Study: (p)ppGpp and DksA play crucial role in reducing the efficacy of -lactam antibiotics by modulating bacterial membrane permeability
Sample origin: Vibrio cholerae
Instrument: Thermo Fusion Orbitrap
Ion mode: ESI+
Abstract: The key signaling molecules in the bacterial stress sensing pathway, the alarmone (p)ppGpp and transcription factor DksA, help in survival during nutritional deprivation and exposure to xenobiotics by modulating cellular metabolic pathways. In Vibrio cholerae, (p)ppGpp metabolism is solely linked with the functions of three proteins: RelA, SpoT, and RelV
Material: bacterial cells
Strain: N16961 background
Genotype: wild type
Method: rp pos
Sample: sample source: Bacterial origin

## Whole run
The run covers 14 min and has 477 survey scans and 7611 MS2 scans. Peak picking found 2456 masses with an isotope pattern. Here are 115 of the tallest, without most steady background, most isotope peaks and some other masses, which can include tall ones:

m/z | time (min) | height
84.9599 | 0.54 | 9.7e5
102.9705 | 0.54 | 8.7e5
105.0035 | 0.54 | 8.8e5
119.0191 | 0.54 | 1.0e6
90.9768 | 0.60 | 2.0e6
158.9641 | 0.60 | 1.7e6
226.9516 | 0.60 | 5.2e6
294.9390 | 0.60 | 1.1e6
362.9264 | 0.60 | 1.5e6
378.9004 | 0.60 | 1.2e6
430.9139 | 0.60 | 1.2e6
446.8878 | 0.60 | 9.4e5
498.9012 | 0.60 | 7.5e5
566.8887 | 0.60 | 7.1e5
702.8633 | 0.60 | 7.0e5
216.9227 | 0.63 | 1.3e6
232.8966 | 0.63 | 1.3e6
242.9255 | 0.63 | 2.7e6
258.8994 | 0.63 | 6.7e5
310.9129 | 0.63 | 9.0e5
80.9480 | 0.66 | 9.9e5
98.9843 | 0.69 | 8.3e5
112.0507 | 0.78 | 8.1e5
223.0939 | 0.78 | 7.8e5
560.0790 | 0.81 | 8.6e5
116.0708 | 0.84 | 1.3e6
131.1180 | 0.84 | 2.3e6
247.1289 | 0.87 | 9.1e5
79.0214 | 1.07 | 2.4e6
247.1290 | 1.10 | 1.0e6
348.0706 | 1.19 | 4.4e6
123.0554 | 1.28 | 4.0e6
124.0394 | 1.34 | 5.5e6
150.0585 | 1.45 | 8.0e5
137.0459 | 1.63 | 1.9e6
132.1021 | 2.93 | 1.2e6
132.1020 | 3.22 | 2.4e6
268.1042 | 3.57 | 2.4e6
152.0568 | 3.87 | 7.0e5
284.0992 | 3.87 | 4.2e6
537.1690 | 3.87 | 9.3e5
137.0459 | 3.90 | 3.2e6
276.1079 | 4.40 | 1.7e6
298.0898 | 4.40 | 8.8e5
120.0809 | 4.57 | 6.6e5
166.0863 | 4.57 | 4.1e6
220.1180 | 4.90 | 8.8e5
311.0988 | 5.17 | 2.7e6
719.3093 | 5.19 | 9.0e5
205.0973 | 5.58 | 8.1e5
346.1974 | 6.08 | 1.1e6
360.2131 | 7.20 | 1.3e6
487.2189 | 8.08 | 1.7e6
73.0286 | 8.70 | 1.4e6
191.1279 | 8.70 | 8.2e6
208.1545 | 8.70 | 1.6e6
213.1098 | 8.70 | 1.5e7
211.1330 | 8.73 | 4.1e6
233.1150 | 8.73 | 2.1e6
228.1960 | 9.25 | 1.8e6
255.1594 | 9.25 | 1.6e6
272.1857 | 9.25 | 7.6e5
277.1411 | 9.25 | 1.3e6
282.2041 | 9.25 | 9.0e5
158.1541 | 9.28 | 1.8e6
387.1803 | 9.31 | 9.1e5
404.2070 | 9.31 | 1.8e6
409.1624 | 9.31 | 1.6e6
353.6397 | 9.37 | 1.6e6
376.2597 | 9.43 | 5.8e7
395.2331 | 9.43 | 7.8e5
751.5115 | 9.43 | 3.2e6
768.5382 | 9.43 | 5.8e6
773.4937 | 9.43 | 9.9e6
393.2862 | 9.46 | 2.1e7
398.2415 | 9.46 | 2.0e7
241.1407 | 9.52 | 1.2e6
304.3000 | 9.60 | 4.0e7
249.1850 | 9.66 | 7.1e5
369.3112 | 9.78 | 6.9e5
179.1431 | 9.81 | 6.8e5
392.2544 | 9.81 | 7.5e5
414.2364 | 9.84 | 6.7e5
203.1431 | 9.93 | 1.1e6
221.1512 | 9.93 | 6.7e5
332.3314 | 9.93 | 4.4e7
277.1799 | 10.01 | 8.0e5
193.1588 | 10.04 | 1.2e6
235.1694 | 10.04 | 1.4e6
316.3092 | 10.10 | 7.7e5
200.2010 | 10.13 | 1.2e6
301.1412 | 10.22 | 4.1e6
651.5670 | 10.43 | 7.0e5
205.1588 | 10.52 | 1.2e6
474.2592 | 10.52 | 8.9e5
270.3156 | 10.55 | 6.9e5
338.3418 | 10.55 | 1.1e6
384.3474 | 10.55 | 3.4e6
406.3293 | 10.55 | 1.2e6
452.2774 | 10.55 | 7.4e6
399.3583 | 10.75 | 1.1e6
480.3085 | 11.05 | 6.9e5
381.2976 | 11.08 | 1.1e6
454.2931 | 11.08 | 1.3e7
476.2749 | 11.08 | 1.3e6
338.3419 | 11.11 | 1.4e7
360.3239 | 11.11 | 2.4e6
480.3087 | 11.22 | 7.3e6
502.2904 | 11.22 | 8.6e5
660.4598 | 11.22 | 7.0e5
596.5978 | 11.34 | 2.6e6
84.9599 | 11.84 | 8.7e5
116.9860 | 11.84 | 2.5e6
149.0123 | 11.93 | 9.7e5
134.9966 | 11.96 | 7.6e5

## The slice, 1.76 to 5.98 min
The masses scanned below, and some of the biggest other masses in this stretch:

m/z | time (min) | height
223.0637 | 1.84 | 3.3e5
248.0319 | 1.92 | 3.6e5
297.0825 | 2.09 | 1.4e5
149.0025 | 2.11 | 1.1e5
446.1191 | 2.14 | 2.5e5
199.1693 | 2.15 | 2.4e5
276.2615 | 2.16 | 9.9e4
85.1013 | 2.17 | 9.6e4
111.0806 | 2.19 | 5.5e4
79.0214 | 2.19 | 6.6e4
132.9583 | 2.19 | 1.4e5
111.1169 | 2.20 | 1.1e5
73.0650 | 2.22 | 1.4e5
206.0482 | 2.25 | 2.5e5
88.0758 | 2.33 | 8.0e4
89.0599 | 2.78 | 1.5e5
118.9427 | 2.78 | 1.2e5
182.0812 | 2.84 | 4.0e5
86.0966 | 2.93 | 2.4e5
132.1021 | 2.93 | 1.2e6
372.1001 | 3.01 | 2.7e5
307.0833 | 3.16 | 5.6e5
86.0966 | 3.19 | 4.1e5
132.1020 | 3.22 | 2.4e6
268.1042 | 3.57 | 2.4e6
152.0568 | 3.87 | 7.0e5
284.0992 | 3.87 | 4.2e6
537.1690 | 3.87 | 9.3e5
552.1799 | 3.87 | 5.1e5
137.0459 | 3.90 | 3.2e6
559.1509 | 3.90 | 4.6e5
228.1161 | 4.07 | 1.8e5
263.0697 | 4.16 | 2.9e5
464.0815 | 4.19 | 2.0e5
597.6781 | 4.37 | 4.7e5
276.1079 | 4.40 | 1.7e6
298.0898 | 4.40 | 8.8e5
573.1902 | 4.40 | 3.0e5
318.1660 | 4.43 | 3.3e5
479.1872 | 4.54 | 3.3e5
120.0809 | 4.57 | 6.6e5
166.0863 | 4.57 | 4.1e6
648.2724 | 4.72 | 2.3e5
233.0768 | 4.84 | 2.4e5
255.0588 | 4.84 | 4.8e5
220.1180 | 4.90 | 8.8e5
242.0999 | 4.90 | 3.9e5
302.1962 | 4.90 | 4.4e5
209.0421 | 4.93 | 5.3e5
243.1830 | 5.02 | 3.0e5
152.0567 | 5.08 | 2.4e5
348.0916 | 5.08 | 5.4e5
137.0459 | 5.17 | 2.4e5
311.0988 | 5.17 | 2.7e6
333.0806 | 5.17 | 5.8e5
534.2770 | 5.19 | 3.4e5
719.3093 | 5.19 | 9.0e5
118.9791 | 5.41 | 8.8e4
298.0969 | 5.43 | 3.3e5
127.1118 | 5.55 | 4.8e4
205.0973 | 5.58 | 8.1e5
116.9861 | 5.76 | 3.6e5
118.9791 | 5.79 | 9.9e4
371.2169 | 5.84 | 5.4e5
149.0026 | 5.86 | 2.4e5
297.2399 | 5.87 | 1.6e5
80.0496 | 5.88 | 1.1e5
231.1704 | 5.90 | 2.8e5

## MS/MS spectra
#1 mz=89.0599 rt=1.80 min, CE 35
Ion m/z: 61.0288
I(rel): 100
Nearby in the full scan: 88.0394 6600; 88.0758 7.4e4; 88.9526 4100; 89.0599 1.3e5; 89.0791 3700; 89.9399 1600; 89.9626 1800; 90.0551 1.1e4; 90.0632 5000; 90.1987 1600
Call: Tentatively Ethyl acetate, CCOC(C)=O or a related isomer (C4H8O2, [M+H]+). (p = 0.51).
Peak assignments: m/z 61.0288 C2H5O2+ (loss of C2H4)
Possible structures for C4H8O2 [M+H]+ (probability): Ethyl acetate, CCOC(C)=O: 0.48; none of these: 0.52

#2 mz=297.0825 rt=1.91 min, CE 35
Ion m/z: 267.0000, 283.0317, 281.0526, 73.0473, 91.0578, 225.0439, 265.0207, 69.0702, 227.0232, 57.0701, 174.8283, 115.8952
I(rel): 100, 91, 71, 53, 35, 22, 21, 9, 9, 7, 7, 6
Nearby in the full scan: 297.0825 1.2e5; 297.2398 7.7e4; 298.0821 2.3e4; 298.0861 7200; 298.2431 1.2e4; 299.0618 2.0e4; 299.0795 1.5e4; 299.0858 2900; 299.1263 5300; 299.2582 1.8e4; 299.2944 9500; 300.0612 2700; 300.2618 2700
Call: Low-mass fragments fit 69.0702 C5H9+, 57.0701 C4H9+.

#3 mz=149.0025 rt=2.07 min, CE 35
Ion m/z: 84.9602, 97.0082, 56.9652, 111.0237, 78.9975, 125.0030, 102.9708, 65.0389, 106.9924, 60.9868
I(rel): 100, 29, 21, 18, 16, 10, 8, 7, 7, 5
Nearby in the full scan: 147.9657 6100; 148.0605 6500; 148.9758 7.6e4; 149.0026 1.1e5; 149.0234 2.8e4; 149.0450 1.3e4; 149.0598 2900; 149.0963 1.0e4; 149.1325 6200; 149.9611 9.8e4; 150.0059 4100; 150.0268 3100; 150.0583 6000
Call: Likely calcium adduct ion: CaC5H5N2O+. (p = 0.70) The spectrum may be mixed.

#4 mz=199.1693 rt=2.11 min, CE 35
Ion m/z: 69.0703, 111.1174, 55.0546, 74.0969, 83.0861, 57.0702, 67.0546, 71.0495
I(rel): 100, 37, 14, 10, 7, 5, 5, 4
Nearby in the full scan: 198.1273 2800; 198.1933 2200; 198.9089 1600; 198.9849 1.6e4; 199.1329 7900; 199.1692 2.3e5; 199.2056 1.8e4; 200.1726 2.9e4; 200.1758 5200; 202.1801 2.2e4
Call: Likely formula C12H22O2 ([M+H]+, ion C12H23O2+). (p = 0.88).
Peak assignments: m/z 55.0546 C4H7+; m/z 57.0702 C4H9+; m/z 67.0546 C5H7+; m/z 69.0703 C5H9+; m/z 71.0495 C4H7O+; m/z 83.0861 C6H11+; m/z 111.1174 C8H15+ (loss of C4H8O2)

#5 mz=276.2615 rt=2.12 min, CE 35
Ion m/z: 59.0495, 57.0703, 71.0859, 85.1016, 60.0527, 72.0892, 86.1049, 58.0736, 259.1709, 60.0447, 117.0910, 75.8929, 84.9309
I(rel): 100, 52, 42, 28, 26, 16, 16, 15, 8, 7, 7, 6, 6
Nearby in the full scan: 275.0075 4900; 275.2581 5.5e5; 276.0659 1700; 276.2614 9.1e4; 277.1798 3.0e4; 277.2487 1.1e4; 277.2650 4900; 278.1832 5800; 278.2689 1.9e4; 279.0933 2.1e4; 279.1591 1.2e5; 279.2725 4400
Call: Likely formula C16H34O3 ([M+H]+, ion C16H35O3+). What was isolated is the M+1 isotope of that ion. (p = 0.93)

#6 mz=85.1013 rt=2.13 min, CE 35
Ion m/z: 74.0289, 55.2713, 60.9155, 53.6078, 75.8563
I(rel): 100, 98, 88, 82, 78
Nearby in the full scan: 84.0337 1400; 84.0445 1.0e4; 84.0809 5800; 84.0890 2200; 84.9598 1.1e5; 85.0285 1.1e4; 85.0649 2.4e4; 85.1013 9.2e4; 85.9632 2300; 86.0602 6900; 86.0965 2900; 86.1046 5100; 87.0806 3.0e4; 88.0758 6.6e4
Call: Best ion formula, uncertain: C6H13+. A better scan would help confirm this. Some main peaks are unassigned, so the spectrum may be mixed. The spectrum may be mixed.

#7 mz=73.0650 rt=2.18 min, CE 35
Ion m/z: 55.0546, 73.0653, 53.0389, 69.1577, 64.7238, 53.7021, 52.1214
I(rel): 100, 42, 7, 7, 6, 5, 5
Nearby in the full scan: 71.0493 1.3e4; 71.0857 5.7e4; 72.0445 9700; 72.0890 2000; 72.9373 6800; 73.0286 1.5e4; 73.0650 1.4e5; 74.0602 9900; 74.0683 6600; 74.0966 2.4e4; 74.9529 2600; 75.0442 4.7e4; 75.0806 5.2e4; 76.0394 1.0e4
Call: Likely formula C4H8O ([M+H]+, ion C4H9O+). (p = 0.95). Class: Organooxygen compounds.
Peak assignments: m/z 55.0546 C4H7+ (loss of H2O); m/z 73.0653 C4H9O+ precursor
Possible structures for C4H8O [M+H]+ (probability): Butanone, CCC(C)=O: 0.47; 2-methylpropanal, CC(C)C=O: 0.11; none of these: 0.42

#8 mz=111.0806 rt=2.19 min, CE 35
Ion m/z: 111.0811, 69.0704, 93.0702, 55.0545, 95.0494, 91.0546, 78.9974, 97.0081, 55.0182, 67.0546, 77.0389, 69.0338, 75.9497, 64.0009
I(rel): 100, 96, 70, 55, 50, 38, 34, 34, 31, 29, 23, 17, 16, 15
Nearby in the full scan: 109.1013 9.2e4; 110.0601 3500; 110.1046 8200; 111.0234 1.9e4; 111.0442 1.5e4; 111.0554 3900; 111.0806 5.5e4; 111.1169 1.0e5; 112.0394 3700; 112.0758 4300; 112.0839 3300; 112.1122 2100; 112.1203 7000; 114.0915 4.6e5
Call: Likely formula C7H10O ([M+H]+, ion C7H11O+). (p = 0.82) The spectrum may be mixed.
Peak assignments: m/z 55.0182 C3H3O+ (loss of C4H8); m/z 55.0545 C4H7+ (loss of C3H4O); m/z 67.0546 C5H7+ (loss of C2H4O); m/z 69.0338 C4H5O+ (loss of C3H6); m/z 69.0704 C5H9+ (loss of C2H2O); m/z 77.0389 C6H5+; m/z 93.0702 C7H9+ (loss of H2O); m/z 95.0494 C6H7O+ (loss of CH4); m/z 111.0811 C7H11O+ precursor

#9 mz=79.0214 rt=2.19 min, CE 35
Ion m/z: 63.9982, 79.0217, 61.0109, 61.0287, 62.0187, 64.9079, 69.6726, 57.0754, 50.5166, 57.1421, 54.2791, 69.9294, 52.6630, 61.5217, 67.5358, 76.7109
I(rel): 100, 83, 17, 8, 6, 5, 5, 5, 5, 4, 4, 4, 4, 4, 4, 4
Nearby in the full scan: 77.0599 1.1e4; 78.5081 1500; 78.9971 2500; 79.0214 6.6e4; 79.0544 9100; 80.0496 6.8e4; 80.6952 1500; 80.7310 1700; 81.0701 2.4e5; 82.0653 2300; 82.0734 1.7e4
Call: Likely Dimethyl sulfoxide, C[S+](C)[O-] (C2H6OS, [M+H]+). A better scan would help confirm this. (p = 0.84).
Peak assignments: m/z 61.0109 C2H5S+ (loss of H2O); m/z 79.0217 C2H7OS+ precursor
Possible structures for C2H6OS [M+H]+ (probability): Dimethyl sulfoxide, C[S+](C)[O-]: 0.84; none of these: 0.16

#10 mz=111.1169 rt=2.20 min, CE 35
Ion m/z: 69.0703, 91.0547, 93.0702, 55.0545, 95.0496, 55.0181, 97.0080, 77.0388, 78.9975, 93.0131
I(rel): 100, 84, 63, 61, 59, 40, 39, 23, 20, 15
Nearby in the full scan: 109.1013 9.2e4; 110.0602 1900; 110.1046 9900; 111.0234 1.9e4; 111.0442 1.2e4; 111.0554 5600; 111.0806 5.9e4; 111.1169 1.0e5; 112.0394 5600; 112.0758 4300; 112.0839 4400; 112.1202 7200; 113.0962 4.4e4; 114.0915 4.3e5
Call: Ion formula C8H15+; adduct and structure open. Some main peaks are unassigned, so the spectrum may be mixed.

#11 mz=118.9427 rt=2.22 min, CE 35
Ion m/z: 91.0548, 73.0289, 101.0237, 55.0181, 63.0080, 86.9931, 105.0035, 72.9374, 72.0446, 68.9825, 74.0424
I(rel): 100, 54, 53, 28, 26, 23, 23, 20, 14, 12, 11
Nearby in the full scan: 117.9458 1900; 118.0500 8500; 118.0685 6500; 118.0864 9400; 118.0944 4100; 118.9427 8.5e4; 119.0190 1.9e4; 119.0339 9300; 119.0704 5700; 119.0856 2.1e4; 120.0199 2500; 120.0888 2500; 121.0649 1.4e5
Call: Neutral losses: CH2O2 to 72.9374.

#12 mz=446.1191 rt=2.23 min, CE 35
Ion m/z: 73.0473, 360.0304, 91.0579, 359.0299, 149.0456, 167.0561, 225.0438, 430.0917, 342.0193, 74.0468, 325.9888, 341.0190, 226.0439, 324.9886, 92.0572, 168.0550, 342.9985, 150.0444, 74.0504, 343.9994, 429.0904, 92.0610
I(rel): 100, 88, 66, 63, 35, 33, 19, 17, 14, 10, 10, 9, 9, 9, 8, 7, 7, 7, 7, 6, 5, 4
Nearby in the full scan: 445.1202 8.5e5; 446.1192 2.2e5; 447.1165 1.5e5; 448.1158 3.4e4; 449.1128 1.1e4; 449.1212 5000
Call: Likely siloxane background ion. (p = 0.95)

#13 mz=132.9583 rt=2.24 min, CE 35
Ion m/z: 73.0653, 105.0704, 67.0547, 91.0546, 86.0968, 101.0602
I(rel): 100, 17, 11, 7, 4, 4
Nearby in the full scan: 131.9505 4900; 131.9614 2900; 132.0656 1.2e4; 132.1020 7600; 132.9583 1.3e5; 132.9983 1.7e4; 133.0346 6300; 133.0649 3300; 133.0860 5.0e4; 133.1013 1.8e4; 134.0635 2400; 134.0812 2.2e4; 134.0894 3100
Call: Unassigned.

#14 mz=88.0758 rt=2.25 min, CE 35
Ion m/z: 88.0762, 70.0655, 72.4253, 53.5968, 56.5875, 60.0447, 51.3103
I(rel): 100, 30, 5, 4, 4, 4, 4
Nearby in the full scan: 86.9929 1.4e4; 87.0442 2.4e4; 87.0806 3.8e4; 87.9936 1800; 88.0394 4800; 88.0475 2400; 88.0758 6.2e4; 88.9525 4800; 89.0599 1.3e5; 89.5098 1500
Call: Likely formula C4H9NO ([M+H]+, ion C4H10NO+). (p = 0.98).
Peak assignments: m/z 60.0447 C2H6NO+ (loss of C2H4); m/z 70.0655 C4H8N+ (loss of H2O); m/z 88.0762 C4H10NO+ precursor

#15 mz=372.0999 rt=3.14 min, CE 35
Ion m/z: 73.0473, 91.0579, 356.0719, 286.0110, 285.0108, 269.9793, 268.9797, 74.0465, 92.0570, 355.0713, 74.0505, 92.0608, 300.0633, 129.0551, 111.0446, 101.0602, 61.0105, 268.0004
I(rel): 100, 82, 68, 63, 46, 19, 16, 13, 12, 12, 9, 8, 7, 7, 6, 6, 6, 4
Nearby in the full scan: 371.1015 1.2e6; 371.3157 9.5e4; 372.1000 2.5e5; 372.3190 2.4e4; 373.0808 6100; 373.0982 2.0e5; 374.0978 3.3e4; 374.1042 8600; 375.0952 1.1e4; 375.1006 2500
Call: Low-mass fragments fit 129.0551 C6H9O3+, 111.0446 C6H7O2+, 101.0602 C5H9O2+.

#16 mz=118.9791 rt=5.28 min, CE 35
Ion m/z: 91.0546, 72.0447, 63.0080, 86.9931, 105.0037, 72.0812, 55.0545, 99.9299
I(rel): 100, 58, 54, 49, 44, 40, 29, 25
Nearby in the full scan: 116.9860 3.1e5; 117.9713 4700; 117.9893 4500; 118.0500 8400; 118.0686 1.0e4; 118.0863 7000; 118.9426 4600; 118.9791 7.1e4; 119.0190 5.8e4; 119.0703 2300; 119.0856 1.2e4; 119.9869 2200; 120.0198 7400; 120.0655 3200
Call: Unassigned. The spectrum may be mixed.

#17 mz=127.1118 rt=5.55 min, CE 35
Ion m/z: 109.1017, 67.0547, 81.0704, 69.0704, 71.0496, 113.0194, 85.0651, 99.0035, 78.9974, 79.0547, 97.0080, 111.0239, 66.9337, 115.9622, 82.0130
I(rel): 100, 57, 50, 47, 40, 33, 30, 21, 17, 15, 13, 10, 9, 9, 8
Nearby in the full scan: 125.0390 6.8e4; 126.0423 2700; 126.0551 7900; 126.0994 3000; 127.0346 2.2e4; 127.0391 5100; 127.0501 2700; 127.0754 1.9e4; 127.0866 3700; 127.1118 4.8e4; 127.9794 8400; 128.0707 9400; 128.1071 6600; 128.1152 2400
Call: Likely formula C8H14O ([M+H]+, ion C8H15O+). (p = 0.89) The spectrum may be mixed.
Peak assignments: m/z 67.0547 C5H7+ (loss of C3H8O); m/z 69.0704 C5H9+ (loss of C3H6O); m/z 71.0496 C4H7O+ (loss of C4H8); m/z 79.0547 C6H7+; m/z 81.0704 C6H9+ (loss of C2H6O); m/z 85.0651 C5H9O+ (loss of C3H6); m/z 109.1017 C8H13+ (loss of H2O)

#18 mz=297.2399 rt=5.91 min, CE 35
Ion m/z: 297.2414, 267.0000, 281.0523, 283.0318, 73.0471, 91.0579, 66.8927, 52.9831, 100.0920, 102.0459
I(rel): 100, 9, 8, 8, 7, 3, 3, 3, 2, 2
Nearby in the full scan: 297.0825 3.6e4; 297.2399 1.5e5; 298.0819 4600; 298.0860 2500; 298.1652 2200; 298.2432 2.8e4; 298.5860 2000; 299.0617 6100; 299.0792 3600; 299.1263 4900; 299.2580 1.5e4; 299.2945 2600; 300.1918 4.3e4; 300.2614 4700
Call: Ion formula C16H34NaO3+; adduct and structure open. This ion alone may not settle the call.

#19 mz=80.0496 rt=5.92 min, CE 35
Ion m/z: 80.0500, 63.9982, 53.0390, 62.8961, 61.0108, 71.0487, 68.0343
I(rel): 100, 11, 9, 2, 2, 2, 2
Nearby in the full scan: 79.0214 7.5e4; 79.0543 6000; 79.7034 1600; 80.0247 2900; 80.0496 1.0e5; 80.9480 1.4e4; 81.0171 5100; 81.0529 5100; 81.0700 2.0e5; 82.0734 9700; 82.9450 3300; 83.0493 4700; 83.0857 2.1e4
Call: Best ion formula, uncertain: C5H6N+.

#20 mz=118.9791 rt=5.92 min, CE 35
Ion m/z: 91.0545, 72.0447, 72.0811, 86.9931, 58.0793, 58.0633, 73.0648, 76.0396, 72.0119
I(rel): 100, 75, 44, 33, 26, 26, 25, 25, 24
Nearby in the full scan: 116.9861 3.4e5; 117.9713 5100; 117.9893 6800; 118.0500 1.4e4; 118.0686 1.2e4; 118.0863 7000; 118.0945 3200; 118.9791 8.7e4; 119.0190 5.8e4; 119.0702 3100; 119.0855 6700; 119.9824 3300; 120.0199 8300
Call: Not annotated.

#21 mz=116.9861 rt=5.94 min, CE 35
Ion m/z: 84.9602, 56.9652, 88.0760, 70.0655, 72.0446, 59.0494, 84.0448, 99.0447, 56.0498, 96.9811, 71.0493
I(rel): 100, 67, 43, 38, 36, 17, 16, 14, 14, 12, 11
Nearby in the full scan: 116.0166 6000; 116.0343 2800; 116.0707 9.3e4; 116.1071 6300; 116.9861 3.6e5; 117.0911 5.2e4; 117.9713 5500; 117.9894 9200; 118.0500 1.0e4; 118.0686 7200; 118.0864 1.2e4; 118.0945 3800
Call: Likely inorganic or metal-containing ion. A better scan would help confirm this. (p = 0.78)

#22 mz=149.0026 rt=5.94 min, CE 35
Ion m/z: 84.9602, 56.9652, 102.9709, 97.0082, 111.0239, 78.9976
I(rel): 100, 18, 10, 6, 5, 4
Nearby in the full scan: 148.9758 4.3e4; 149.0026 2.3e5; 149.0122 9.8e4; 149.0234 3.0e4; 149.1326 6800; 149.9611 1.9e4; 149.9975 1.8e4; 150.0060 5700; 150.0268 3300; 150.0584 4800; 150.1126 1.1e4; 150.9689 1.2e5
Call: Likely calcium adduct ion: CaC5H5N2O+. (p = 0.70)

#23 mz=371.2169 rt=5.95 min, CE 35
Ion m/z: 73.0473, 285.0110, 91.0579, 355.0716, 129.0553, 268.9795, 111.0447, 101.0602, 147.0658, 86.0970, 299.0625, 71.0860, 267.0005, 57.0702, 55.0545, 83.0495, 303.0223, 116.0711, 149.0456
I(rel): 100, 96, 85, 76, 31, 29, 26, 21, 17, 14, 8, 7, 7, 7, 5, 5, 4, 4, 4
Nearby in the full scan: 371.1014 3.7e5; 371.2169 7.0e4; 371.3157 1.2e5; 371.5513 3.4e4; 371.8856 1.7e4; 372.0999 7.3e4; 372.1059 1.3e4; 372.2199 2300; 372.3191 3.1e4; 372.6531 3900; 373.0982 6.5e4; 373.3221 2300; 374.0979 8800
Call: Likely multiply charged ion. This ion alone may not settle the call. (p = 0.90) The spectrum may be mixed.

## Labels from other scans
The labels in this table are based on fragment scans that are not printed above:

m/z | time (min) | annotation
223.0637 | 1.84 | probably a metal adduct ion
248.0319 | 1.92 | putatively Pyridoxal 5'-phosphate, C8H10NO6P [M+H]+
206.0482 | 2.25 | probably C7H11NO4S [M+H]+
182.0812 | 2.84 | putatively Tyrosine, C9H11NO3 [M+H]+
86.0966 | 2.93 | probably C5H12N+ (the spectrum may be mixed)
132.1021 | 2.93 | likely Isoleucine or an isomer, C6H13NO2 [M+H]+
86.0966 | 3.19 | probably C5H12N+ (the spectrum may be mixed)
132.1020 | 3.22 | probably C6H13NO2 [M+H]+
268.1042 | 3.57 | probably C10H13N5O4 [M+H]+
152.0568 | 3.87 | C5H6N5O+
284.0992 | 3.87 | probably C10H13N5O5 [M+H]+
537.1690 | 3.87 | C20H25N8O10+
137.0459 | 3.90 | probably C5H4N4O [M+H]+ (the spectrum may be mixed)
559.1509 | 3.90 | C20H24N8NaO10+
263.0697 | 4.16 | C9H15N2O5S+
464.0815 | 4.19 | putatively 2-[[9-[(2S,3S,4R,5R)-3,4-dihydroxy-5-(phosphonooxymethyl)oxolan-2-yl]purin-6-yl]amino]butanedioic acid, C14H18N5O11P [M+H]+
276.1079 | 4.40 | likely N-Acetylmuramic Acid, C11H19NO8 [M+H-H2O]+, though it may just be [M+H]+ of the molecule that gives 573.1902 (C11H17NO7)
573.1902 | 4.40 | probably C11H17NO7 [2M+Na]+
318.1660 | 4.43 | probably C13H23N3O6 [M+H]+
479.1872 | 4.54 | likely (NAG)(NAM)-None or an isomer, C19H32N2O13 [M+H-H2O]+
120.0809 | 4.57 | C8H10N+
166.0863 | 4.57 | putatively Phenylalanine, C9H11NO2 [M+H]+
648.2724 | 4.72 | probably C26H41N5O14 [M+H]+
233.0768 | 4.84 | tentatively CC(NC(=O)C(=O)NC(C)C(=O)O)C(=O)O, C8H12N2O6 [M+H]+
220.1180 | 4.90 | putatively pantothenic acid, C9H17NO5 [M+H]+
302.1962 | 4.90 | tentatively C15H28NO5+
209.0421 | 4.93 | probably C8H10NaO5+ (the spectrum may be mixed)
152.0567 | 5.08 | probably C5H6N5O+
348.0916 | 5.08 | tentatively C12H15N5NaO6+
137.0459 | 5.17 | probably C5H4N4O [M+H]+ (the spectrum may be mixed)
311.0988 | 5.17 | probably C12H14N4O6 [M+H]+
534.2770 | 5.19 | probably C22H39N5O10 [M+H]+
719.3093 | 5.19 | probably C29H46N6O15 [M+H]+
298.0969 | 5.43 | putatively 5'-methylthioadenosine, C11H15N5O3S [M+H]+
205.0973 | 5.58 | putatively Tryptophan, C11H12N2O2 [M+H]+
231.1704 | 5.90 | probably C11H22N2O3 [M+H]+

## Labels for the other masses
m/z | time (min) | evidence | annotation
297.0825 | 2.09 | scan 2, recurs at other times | not assigned (perhaps background, or a peak's tail)
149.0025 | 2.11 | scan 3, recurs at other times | probably a calcium adduct ion (perhaps background, or a peak's tail)
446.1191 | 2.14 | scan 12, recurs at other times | probably a siloxane background ion (perhaps background, or a peak's tail)
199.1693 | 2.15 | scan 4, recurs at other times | probably C12H22O2 [M+H]+ (perhaps background, or a peak's tail)
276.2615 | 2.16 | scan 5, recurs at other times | perhaps an isotope peak of C16H35O3+ (perhaps background, or a peak's tail)
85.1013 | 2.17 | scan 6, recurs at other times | tentatively C6H13+ (the spectrum may be mixed) (perhaps background, or a peak's tail)
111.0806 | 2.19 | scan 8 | probably C7H10O [M+H]+ (the spectrum may be mixed)
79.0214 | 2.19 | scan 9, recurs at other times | likely Dimethyl sulfoxide, C2H6OS [M+H]+, usually a lab contaminant (perhaps background, or a peak's tail)
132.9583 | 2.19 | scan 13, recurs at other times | not assigned (perhaps background, or a peak's tail)
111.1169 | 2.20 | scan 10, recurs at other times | probably C8H15+ (the spectrum may be mixed) (perhaps background, or a peak's tail)
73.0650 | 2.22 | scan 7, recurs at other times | probably C4H8O [M+H]+ (perhaps background, or a peak's tail)
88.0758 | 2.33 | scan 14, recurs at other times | probably C4H9NO [M+H]+ (perhaps background, or a peak's tail)
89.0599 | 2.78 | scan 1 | tentatively Ethyl acetate or an isomer, C4H8O2 [M+H]+, usually a lab contaminant
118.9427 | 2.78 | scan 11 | not assigned
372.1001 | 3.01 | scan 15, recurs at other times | not assigned (perhaps background, or a peak's tail)
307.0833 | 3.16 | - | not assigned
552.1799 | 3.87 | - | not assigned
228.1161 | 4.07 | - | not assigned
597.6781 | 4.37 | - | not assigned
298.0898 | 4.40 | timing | probably [M+Na]+ of the molecule that gives 573.1902 (C11H17NO7)
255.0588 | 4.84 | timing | probably [M+Na]+ of the molecule that gives 233.0768 (tentatively CC(NC(=O)C(=O)NC(C)C(=O)O)C(=O)O)
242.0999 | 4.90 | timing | probably [M+Na]+ of the molecule that gives 220.1180 (putatively pantothenic acid)
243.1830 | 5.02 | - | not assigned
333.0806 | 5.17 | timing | probably [M+Na]+ of the molecule that gives 311.0988 (C12H14N4O6)
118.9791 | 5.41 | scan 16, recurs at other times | not assigned (perhaps background, or a peak's tail)
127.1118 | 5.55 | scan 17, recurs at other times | probably C8H14O [M+H]+ (the spectrum may be mixed) (perhaps background, or a peak's tail)
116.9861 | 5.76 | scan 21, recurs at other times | probably an inorganic or metal-containing ion (perhaps background, or a peak's tail)
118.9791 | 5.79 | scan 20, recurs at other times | not assigned (perhaps background, or a peak's tail)
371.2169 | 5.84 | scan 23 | probably a multiply charged ion
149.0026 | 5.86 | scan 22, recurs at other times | probably a calcium adduct ion (perhaps background, or a peak's tail)
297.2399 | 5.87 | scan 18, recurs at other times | probably C16H34NaO3+ (perhaps background, or a peak's tail)
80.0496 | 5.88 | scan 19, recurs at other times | tentatively C5H6N+ (perhaps background, or a peak's tail)

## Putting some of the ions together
- At 4.40 min, 2 masses probably come from one molecule, C11H17NO7: 573.1902 [2M+Na]+ and 298.0898 [M+Na]+.
- At 4.84 min, 2 masses probably come from one molecule, tentatively CC(NC(=O)C(=O)NC(C)C(=O)O)C(=O)O (C8H12N2O6): 233.0768 [M+H]+ and 255.0588 [M+Na]+.
- At 4.90 min, 2 masses probably come from one molecule, putatively pantothenic acid (C9H17NO5): 220.1180 [M+H]+ and 242.0999 [M+Na]+.
- At 5.17 min, 2 masses probably come from one molecule, C12H14N4O6: 311.0988 [M+H]+ and 333.0806 [M+Na]+.